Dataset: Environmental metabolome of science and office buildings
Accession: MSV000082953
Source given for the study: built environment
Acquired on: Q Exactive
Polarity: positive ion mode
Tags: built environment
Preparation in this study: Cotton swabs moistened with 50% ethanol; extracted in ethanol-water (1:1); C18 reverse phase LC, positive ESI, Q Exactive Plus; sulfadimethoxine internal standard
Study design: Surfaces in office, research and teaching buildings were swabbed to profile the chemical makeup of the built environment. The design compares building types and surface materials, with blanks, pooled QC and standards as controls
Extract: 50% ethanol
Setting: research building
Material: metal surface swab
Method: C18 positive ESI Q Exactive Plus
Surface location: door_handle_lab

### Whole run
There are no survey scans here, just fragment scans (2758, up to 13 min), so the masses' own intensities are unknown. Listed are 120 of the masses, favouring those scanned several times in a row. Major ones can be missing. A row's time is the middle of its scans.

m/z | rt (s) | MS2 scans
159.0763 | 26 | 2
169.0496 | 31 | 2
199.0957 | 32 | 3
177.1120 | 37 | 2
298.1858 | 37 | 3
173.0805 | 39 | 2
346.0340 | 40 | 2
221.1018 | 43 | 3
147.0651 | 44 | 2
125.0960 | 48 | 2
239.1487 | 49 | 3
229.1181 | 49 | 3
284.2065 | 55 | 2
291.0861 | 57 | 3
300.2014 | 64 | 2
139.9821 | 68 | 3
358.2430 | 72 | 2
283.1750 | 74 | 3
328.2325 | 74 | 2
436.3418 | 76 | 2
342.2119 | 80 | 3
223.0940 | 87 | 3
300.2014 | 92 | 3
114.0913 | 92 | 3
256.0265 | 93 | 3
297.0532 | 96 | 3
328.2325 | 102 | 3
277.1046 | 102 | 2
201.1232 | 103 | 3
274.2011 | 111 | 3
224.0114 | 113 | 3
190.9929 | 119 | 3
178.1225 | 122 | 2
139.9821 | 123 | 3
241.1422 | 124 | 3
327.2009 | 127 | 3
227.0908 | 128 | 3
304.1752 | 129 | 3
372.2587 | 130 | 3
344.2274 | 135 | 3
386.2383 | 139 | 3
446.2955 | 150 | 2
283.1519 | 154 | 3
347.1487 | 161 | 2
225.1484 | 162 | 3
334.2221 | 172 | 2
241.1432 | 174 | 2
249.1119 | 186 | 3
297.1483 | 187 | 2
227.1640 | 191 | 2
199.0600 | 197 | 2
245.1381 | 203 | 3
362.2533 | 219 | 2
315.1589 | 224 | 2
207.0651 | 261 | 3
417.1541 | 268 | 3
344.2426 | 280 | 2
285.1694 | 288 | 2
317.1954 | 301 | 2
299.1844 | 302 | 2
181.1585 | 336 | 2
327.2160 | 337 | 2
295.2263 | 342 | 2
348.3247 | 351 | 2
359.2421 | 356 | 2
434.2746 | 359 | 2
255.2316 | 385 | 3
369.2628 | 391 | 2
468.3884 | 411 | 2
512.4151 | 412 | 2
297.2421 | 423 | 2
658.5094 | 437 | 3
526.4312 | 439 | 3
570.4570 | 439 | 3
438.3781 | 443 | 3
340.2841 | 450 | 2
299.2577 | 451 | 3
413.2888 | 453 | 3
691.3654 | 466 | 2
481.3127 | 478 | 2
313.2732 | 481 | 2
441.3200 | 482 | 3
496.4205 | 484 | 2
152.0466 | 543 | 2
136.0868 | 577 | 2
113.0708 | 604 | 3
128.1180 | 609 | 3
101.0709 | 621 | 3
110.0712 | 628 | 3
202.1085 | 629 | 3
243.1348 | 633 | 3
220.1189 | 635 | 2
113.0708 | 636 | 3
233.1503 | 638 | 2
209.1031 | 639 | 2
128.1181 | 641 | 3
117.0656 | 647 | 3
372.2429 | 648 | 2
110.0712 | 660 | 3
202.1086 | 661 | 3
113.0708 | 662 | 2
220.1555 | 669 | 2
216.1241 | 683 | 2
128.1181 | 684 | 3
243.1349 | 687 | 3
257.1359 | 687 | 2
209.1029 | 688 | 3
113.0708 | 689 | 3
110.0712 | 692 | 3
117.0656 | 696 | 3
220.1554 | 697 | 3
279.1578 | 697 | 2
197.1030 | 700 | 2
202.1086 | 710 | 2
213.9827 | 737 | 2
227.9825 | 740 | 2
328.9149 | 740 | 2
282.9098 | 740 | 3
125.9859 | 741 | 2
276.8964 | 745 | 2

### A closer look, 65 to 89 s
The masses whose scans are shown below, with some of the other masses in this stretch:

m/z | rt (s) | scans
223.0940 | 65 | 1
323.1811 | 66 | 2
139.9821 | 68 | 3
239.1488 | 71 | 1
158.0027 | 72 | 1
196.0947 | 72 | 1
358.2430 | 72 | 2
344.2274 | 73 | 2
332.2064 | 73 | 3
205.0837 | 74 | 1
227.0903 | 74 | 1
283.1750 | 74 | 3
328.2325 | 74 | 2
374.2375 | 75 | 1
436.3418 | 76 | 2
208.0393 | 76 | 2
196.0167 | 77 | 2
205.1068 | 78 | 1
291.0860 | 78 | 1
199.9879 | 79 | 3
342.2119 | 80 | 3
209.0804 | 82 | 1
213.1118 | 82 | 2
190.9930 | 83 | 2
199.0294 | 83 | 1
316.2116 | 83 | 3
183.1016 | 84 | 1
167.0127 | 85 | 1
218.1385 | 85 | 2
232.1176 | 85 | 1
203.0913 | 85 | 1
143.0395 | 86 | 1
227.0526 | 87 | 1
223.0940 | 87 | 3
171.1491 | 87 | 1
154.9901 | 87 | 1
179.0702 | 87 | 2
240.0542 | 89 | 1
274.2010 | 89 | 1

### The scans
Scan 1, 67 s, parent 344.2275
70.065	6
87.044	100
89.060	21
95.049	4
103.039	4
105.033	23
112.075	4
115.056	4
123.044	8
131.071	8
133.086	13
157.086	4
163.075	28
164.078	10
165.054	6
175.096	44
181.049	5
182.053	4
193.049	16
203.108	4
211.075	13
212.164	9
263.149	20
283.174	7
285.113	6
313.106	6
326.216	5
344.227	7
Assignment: [M+NH4]+ of C14H30O8, probably heptaethylene glycol, OCCOCCOCCOCCOCCOCCOCCO. (p = 0.77).
Ranked candidates for C14H30O8 [M+NH4]+: heptaethylene glycol, OCCOCCOCCOCCOCCOCCOCCO 0.77 | something else 0.23
Peak assignments: 344.227 = C14H34NO8+ (precursor) | 283.174 = C12H27O7+ (C2H7NO lost) | 263.149 = C12H23O6+ | 212.164 = C12H22NO2+ | 175.096 = C8H15O4+ | 165.054 = C9H9O3+ | 163.075 = C10H11O2+ | 133.086 = C6H13O3+ | 131.071 = C6H11O3+ | 123.044 = C7H7O2+ | 105.033 = C7H5O+ | 103.039 = C4H7O3+ | 95.049 = C6H7O+ | 89.060 = C4H9O2+ | 87.044 = C4H7O2+

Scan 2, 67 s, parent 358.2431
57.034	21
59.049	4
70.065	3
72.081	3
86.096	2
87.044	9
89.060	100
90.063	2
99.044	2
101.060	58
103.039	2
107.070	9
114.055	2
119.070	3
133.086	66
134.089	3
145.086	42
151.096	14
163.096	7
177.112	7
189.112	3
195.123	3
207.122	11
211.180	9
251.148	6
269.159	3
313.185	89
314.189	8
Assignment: Likely formula C15H32O8 ([M+NH4]+, ion C15H36NO8+). (p = 0.83).
Peak assignments: 313.185 = C13H29O8+ (C2H7N lost) | 177.112 = C8H17O4+ | 163.096 = C7H15O4+ | 151.096 = C6H15O4+ | 145.086 = C7H13O3+ | 133.086 = C6H13O3+ | 107.070 = C4H11O3+ | 101.060 = C5H9O2+ | 89.060 = C4H9O2+ | 87.044 = C4H7O2+ | 57.034 = C3H5O+

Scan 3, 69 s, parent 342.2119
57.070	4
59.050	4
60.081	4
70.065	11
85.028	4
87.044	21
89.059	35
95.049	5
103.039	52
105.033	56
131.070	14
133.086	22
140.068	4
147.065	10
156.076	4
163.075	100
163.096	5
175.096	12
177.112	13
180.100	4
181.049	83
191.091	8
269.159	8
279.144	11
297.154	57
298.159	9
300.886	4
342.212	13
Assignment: Likely formula C14H28O8 ([M+NH4]+, ion C14H32NO8+). (p = 0.87).
Ranked candidates for C14H28O8 [M+NH4]+: CCOC(=O)COCCOCCOCCOCCOCCO 0.12 | something else 0.88
Peak assignments: 342.212 = C14H32NO8+ (precursor) | 297.154 = C12H25O8+ (C2H7N lost) | 279.144 = C12H23O7+ | 269.159 = C11H25O7+ (C3H7NO lost) | 181.049 = C9H9O4+ | 177.112 = C8H17O4+ | 175.096 = C8H15O4+ | 163.096 = C7H15O4+ | 163.075 = C10H11O2+ | 147.065 = C6H11O4+ | 133.086 = C6H13O3+ | 131.070 = C6H11O3+ | 105.033 = C7H5O+ | 103.039 = C4H7O3+ | 95.049 = C6H7O+ | 89.059 = C4H9O2+ | 87.044 = C4H7O2+ | 85.028 = C4H5O2+

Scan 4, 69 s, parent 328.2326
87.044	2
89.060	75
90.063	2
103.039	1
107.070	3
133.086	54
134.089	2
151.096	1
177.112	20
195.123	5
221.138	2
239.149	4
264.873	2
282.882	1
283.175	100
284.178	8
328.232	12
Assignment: [M+NH4]+ of C14H30O7; best candidate, uncertain: CCOCCOCCOCCOCCOCCOCCO. (p = 0.63). Likely class: Organooxygen compounds.
Ranked candidates for C14H30O7 [M+NH4]+: CCOCCOCCOCCOCCOCCOCCO 0.63 | something else 0.37
Peak assignments: 328.232 = C14H34NO7+ (precursor) | 283.175 = C12H27O7+ (C2H7N lost) | 239.149 = C10H23O6+ (C4H11NO lost) | 195.123 = C8H19O5+ | 177.112 = C8H17O4+ | 133.086 = C6H13O3+ | 89.060 = C4H9O2+

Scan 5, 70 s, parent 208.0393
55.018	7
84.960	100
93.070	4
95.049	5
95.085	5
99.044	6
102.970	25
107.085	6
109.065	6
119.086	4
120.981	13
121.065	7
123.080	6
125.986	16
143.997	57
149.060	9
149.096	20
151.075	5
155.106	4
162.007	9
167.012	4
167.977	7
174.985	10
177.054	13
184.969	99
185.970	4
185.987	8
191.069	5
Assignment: By mass alone: 55.018 C3H3O+.

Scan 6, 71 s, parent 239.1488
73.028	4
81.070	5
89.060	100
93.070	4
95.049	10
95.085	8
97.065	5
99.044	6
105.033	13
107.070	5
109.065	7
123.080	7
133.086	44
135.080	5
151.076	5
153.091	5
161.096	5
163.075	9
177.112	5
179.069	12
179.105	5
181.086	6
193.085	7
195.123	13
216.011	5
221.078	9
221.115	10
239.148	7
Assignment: Tentatively pentaethylene glycol, OCCOCCOCCOCCOCCO or a related isomer (C10H22O6, [M+H]+). (p = 0.58).
Ranked candidates for C10H22O6 [M+H]+: pentaethylene glycol, OCCOCCOCCOCCOCCO 0.43 | something else 0.57
Peak assignments: 239.148 = C10H23O6+ (precursor) | 195.123 = C8H19O5+ (C2H4O lost) | 177.112 = C8H17O4+ (C2H6O2 lost) | 153.091 = C9H13O2+ | 151.076 = C9H11O2+ | 135.080 = C9H11O+ | 133.086 = C6H13O3+ | 123.080 = C8H11O+ | 109.065 = C7H9O+ | 107.070 = C4H11O3+ | 105.033 = C7H5O+ | 99.044 = C5H7O2+ | 97.065 = C6H9O+ | 95.085 = C7H11+ | 95.049 = C6H7O+ | 93.070 = C7H9+ | 89.060 = C4H9O2+ | 81.070 = C6H9+ | 73.028 = C3H5O2+

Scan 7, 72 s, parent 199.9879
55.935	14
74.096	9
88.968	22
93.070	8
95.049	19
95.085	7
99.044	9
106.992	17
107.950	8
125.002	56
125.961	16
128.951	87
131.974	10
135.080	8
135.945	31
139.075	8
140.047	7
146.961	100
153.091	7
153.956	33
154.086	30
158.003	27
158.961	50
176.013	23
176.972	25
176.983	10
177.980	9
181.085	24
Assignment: Probably not a sample metabolite as such: iron adduct ion, FeC5H8N2O3+. (p = 0.95)

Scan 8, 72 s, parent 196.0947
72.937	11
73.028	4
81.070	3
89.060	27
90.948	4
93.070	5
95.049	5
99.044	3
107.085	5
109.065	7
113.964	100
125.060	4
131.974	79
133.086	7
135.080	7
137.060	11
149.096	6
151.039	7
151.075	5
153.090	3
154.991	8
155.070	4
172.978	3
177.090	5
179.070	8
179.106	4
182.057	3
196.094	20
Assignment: By mass alone: 149.096 C10H13O+, 135.080 C9H11O+, 133.086 C6H13O3+, 109.065 C7H9O+, 89.060 C4H9O2+.

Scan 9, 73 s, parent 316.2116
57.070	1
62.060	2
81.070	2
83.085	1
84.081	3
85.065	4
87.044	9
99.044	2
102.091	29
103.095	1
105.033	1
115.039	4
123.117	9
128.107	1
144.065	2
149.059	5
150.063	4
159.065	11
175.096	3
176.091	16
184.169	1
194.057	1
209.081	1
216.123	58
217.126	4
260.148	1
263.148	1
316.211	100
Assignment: [M+H]+ of C16H29NO5; best candidate, uncertain: COC(=O)CCC(=O)OCCN1C(C)(C)CC(O)CC1(C)C. (p = 0.63).
Ranked candidates for C16H29NO5 [M+H]+: COC(=O)CCC(=O)OCCN1C(C)(C)CC(O)CC1(C)C 0.63 | C=C(CC(=O)OC)OOCCN1C(C)(C)CC(O)CC1(C)C 0.06 | COC(=O)CCC(=O)OCCN1C(C)(C)CCC(O)C1(C)C 0.03 | something else 0.28
Peak assignments: 316.211 = C16H30NO5+ (precursor) | 216.123 = C10H18NO4+ | 176.091 = C7H14NO4+ | 175.096 = C8H15O4+ | 159.065 = C7H11O4+ | 149.059 = C9H9O2+ | 123.117 = C9H15+ | 115.039 = C5H7O3+ | 102.091 = C5H12NO+ | 87.044 = C4H7O2+ | 85.065 = C5H9O+ | 84.081 = C5H10N+

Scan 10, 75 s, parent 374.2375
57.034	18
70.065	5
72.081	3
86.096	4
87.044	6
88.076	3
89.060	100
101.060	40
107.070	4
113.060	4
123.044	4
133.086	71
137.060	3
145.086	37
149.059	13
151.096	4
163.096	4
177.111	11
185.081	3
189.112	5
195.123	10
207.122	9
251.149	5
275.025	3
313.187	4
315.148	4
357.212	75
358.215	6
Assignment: Tentatively 1,3-bis[2-[2-(2-hydroxyethoxy)ethoxy]ethoxy]propan-2-ol, OCCOCCOCCOCC(O)COCCOCCOCCO or a related isomer (C15H32O9, [M+NH4]+). (p = 0.50).
Ranked candidates for C15H32O9 [M+NH4]+: 1,3-bis[2-[2-(2-hydroxyethoxy)ethoxy]ethoxy]propan-2-ol, OCCOCCOCCOCC(O)COCCOCCOCCO 0.17 | OCCOCCOCC(COCCOCCO)OCCOCCO 0.07 | OCCOCCOCCOCCOCCOCCOCC(O)CO 0.04 | something else 0.72
Peak assignments: 357.212 = C15H33O9+ (NH3 lost) | 195.123 = C8H19O5+ | 189.112 = C9H17O4+ | 177.111 = C8H17O4+ | 149.059 = C9H9O2+ | 145.086 = C7H13O3+ | 133.086 = C6H13O3+ | 123.044 = C7H7O2+ | 113.060 = C6H9O2+ | 107.070 = C4H11O3+ | 101.060 = C5H9O2+ | 89.060 = C4H9O2+ | 87.044 = C4H7O2+ | 57.034 = C3H5O+

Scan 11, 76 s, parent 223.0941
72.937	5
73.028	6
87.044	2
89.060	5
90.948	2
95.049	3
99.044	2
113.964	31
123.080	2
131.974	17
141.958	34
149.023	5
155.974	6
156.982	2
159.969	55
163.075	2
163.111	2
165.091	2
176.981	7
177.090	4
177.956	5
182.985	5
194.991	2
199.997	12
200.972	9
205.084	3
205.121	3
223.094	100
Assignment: Best ion formula, uncertain: C10H16NaO4+. This spectrum alone may not be enough to confirm it. Much of the strong signal is not assigned to this ion.

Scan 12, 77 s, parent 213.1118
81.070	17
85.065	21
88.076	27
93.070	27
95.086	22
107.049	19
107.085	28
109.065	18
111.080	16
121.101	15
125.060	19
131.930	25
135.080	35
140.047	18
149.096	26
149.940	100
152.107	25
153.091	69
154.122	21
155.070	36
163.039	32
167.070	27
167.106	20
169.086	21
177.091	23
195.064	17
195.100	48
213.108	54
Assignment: Precursor loses H2O to 195.100, C2H6O to 167.070, C2H4O2 to 153.091, CH2O2 + H2O to 149.096. By mass alone: 155.070 C8H11O3+, 153.091 C9H13O2+, 152.107 C9H14NO+, 149.096 C10H13O+, 135.080 C9H11O+, 125.060 C7H9O2+, 121.101 C9H13+, 111.080 C7H11O+, 109.065 C7H9O+, 107.085 C8H11+, 107.049 C7H7O+, 95.086 C7H11+, 93.070 C7H9+, 88.076 C4H10NO+, 85.065 C5H9O+, 81.070 C6H9+.

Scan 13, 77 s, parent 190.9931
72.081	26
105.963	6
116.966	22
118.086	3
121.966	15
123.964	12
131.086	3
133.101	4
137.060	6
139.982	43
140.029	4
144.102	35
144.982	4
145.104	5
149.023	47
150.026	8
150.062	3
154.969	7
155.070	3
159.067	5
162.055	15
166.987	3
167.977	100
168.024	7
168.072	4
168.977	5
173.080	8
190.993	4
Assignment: Likely inorganic or metal-containing ion. (p = 0.80)

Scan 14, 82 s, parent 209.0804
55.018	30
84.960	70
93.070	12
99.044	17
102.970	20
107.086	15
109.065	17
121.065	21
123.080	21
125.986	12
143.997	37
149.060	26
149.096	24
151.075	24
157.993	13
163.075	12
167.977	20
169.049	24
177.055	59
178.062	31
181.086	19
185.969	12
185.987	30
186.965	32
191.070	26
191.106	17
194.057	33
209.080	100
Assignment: The ion is C11H13O4+. A better scan would help confirm this. (p = 0.97).
Peak assignments: 209.080 = C11H13O4+ (precursor) | 194.057 = C10H10O4+• | 191.070 = C11H11O3+ (H2O lost) | 181.086 = C10H13O3+ (CO lost) | 178.062 = C10H10O3+• | 177.055 = C10H9O3+ (CH4O lost) | 169.049 = C8H9O4+ (C3H4 lost) | 163.075 = C10H11O2+ (CH2O2 lost) | 151.075 = C9H11O2+ (C2H2O2 lost) | 149.060 = C9H9O2+ (C2H4O2 lost) | 123.080 = C8H11O+ (C3H2O3 lost) | 121.065 = C8H9O+ (C3H4O3 lost) | 109.065 = C7H9O+ | 107.086 = C8H11+ | 99.044 = C5H7O2+ | 93.070 = C7H9+ | 55.018 = C3H3O+

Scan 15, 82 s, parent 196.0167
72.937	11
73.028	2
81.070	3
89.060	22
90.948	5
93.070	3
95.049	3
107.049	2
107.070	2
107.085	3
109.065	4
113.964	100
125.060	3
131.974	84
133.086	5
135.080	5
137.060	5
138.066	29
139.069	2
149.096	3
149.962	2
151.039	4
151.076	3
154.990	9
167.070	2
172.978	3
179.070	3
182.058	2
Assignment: Probably not a sample metabolite as such: iron adduct ion, FeC6H10N3O+. (p = 0.52)

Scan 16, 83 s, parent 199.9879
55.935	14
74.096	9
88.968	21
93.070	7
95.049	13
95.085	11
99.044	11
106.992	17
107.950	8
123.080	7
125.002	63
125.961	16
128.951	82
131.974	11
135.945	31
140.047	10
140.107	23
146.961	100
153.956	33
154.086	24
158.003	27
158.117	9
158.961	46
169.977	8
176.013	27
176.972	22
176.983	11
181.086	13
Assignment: Probably not a sample metabolite as such: iron adduct ion, FeC5H8N2O3+. (p = 0.95)

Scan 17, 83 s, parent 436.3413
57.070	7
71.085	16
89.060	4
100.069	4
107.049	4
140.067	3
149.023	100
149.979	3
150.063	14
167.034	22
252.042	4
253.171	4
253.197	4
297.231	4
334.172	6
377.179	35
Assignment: Likely formula C26H42O4 ([M+NH4]+, ion C26H46NO4+). (p = 0.88).
Ranked candidates for C26H42O4 [M+NH4]+: Dinonyl phthalate, CCCCCCCCCOC(=O)c1ccccc1C(=O)OCCCCCCCCC 0.11 | Octyl decyl phthalate, CCCCCCCCCCOC(=O)c1ccccc1C(=O)OCCCCCCCC 0.05 | 1-O-heptyl 2-O-undecyl benzene-1,2-dicarboxylate, CCCCCCCCCCCOC(=O)c1ccccc1C(=O)OCCCCCCC 0.04 | bis(2-ethylheptyl) benzene-1,2-dicarboxylate, CCCCCC(CC)COC(=O)c1ccccc1C(=O)OCC(CC)CCCCC 0.03 | something else 0.77
Peak assignments: 167.034 = C8H7O4+ | 149.023 = C8H5O3+ | 71.085 = C5H11+ | 57.070 = C4H9+

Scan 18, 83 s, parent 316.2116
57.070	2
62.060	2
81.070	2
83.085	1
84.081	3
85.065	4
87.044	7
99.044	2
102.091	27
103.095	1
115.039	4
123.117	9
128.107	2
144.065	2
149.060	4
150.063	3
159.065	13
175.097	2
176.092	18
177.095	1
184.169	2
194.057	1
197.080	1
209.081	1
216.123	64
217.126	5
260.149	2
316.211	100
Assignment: [M+H]+ of C16H29NO5; best candidate, uncertain: COC(=O)CCC(=O)OCCN1C(C)(C)CC(O)CC1(C)C. (p = 0.64).
Ranked candidates for C16H29NO5 [M+H]+: COC(=O)CCC(=O)OCCN1C(C)(C)CC(O)CC1(C)C 0.64 | C=C(CC(=O)OC)OOCCN1C(C)(C)CC(O)CC1(C)C 0.06 | COC(=O)CCC(=O)OCCN1C(C)(C)CCC(O)C1(C)C 0.03 | something else 0.27
Peak assignments: 316.211 = C16H30NO5+ (precursor) | 216.123 = C10H18NO4+ | 176.092 = C7H14NO4+ | 159.065 = C7H11O4+ | 149.060 = C9H9O2+ | 123.117 = C9H15+ | 115.039 = C5H7O3+ | 102.091 = C5H12NO+ | 87.044 = C4H7O2+ | 85.065 = C5H9O+ | 84.081 = C5H10N+

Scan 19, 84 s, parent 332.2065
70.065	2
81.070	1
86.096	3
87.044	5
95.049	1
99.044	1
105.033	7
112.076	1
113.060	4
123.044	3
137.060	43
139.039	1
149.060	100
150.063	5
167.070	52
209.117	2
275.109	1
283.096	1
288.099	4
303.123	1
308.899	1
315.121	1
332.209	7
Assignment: Likely formula C16H26O6 ([M+NH4]+, ion C16H30NO6+). A better scan would help confirm this. (p = 0.72).
Peak assignments: 332.209 = C16H30NO6+ (precursor) | 167.070 = C9H11O3+ | 149.060 = C9H9O2+ | 137.060 = C8H9O2+ | 113.060 = C6H9O2+ | 105.033 = C7H5O+ | 87.044 = C4H7O2+

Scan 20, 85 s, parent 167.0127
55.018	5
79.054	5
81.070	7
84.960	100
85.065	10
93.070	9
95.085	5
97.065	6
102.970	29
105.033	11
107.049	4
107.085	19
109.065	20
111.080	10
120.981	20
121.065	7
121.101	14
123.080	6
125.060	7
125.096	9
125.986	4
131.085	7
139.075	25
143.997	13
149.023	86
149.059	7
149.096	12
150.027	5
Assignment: Likely inorganic or metal-containing ion. A better scan would help confirm this. (p = 0.78)

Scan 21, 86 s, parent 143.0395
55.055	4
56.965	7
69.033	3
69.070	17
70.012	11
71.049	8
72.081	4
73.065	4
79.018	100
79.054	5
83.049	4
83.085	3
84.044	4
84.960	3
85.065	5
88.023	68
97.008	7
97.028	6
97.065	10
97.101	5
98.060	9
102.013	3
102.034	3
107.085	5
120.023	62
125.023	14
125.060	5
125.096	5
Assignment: By mass alone: 98.060 C5H8NO+, 97.065 C6H9O+, 71.049 C4H7O+, 69.070 C5H9+.

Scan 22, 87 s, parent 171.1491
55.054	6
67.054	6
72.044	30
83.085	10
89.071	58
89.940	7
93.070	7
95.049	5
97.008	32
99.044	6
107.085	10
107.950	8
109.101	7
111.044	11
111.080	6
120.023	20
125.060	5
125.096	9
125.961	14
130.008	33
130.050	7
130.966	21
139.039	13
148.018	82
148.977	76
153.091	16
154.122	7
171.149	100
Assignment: The ion is C9H19N2O+. A better scan would help confirm this. Much of the strong signal is not assigned to this ion.

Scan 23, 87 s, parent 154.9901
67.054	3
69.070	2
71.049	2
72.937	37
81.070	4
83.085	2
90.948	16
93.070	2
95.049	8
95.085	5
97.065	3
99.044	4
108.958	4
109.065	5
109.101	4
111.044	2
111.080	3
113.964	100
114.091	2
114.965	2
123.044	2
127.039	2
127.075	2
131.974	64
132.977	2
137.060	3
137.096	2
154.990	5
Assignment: Likely inorganic or metal-containing ion. (p = 0.80)

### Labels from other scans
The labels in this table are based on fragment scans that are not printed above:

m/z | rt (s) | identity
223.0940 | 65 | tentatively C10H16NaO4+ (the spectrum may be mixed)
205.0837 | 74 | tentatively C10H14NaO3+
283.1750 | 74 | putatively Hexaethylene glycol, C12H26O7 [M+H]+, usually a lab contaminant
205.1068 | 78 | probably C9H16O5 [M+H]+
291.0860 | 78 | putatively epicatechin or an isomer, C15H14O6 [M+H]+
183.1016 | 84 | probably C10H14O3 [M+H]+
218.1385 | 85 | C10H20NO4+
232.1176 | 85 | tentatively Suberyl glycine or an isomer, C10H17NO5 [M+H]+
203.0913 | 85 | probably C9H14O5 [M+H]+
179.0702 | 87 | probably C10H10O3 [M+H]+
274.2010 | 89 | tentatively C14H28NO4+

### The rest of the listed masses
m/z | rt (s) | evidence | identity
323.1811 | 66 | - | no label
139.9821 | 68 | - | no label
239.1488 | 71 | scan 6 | tentatively pentaethylene glycol or an isomer, C10H22O6 [M+H]+, usually a lab contaminant
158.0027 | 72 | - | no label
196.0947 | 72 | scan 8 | no label
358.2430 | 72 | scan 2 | probably C15H32O8 [M+NH4]+
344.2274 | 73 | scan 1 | likely heptaethylene glycol, C14H30O8 [M+NH4]+, usually a lab contaminant
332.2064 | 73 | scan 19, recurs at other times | probably C16H26O6 [M+NH4]+ (perhaps background, or a peak's tail)
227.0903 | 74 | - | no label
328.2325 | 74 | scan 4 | tentatively CCOCCOCCOCCOCCOCCOCCO, C14H30O7 [M+NH4]+, usually a lab contaminant
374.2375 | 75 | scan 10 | tentatively 1,3-bis[2-[2-(2-hydroxyethoxy)ethoxy]ethoxy]propan-2-ol or an isomer, C15H32O9 [M+NH4]+, usually a lab contaminant
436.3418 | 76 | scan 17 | probably C26H42O4 [M+NH4]+
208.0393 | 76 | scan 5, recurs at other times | no label (perhaps background, or a peak's tail)
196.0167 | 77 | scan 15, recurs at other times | probably an iron adduct ion (perhaps background, or a peak's tail)
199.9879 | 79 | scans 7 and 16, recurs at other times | probably an iron adduct ion (perhaps background, or a peak's tail)
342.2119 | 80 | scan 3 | probably C14H28O8 [M+NH4]+
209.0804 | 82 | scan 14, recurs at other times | probably C11H13O4+ (perhaps background, or a peak's tail)
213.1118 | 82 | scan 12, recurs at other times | no label (perhaps background, or a peak's tail)
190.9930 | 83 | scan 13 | probably an inorganic or metal-containing ion
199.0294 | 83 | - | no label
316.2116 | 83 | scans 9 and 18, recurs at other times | tentatively COC(=O)CCC(=O)OCCN1C(C)(C)CC(O)CC1(C)C, C16H29NO5 [M+H]+, usually a lab contaminant (perhaps background, or a peak's tail)
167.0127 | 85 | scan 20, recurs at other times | probably an inorganic or metal-containing ion (perhaps background, or a peak's tail)
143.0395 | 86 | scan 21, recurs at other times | no label (perhaps background, or a peak's tail)
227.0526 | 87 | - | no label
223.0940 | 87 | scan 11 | tentatively C10H16NaO4+ (the spectrum may be mixed)
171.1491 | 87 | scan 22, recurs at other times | probably C9H19N2O+ (the spectrum may be mixed) (perhaps background, or a peak's tail)
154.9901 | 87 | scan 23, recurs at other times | probably an inorganic or metal-containing ion (perhaps background, or a peak's tail)
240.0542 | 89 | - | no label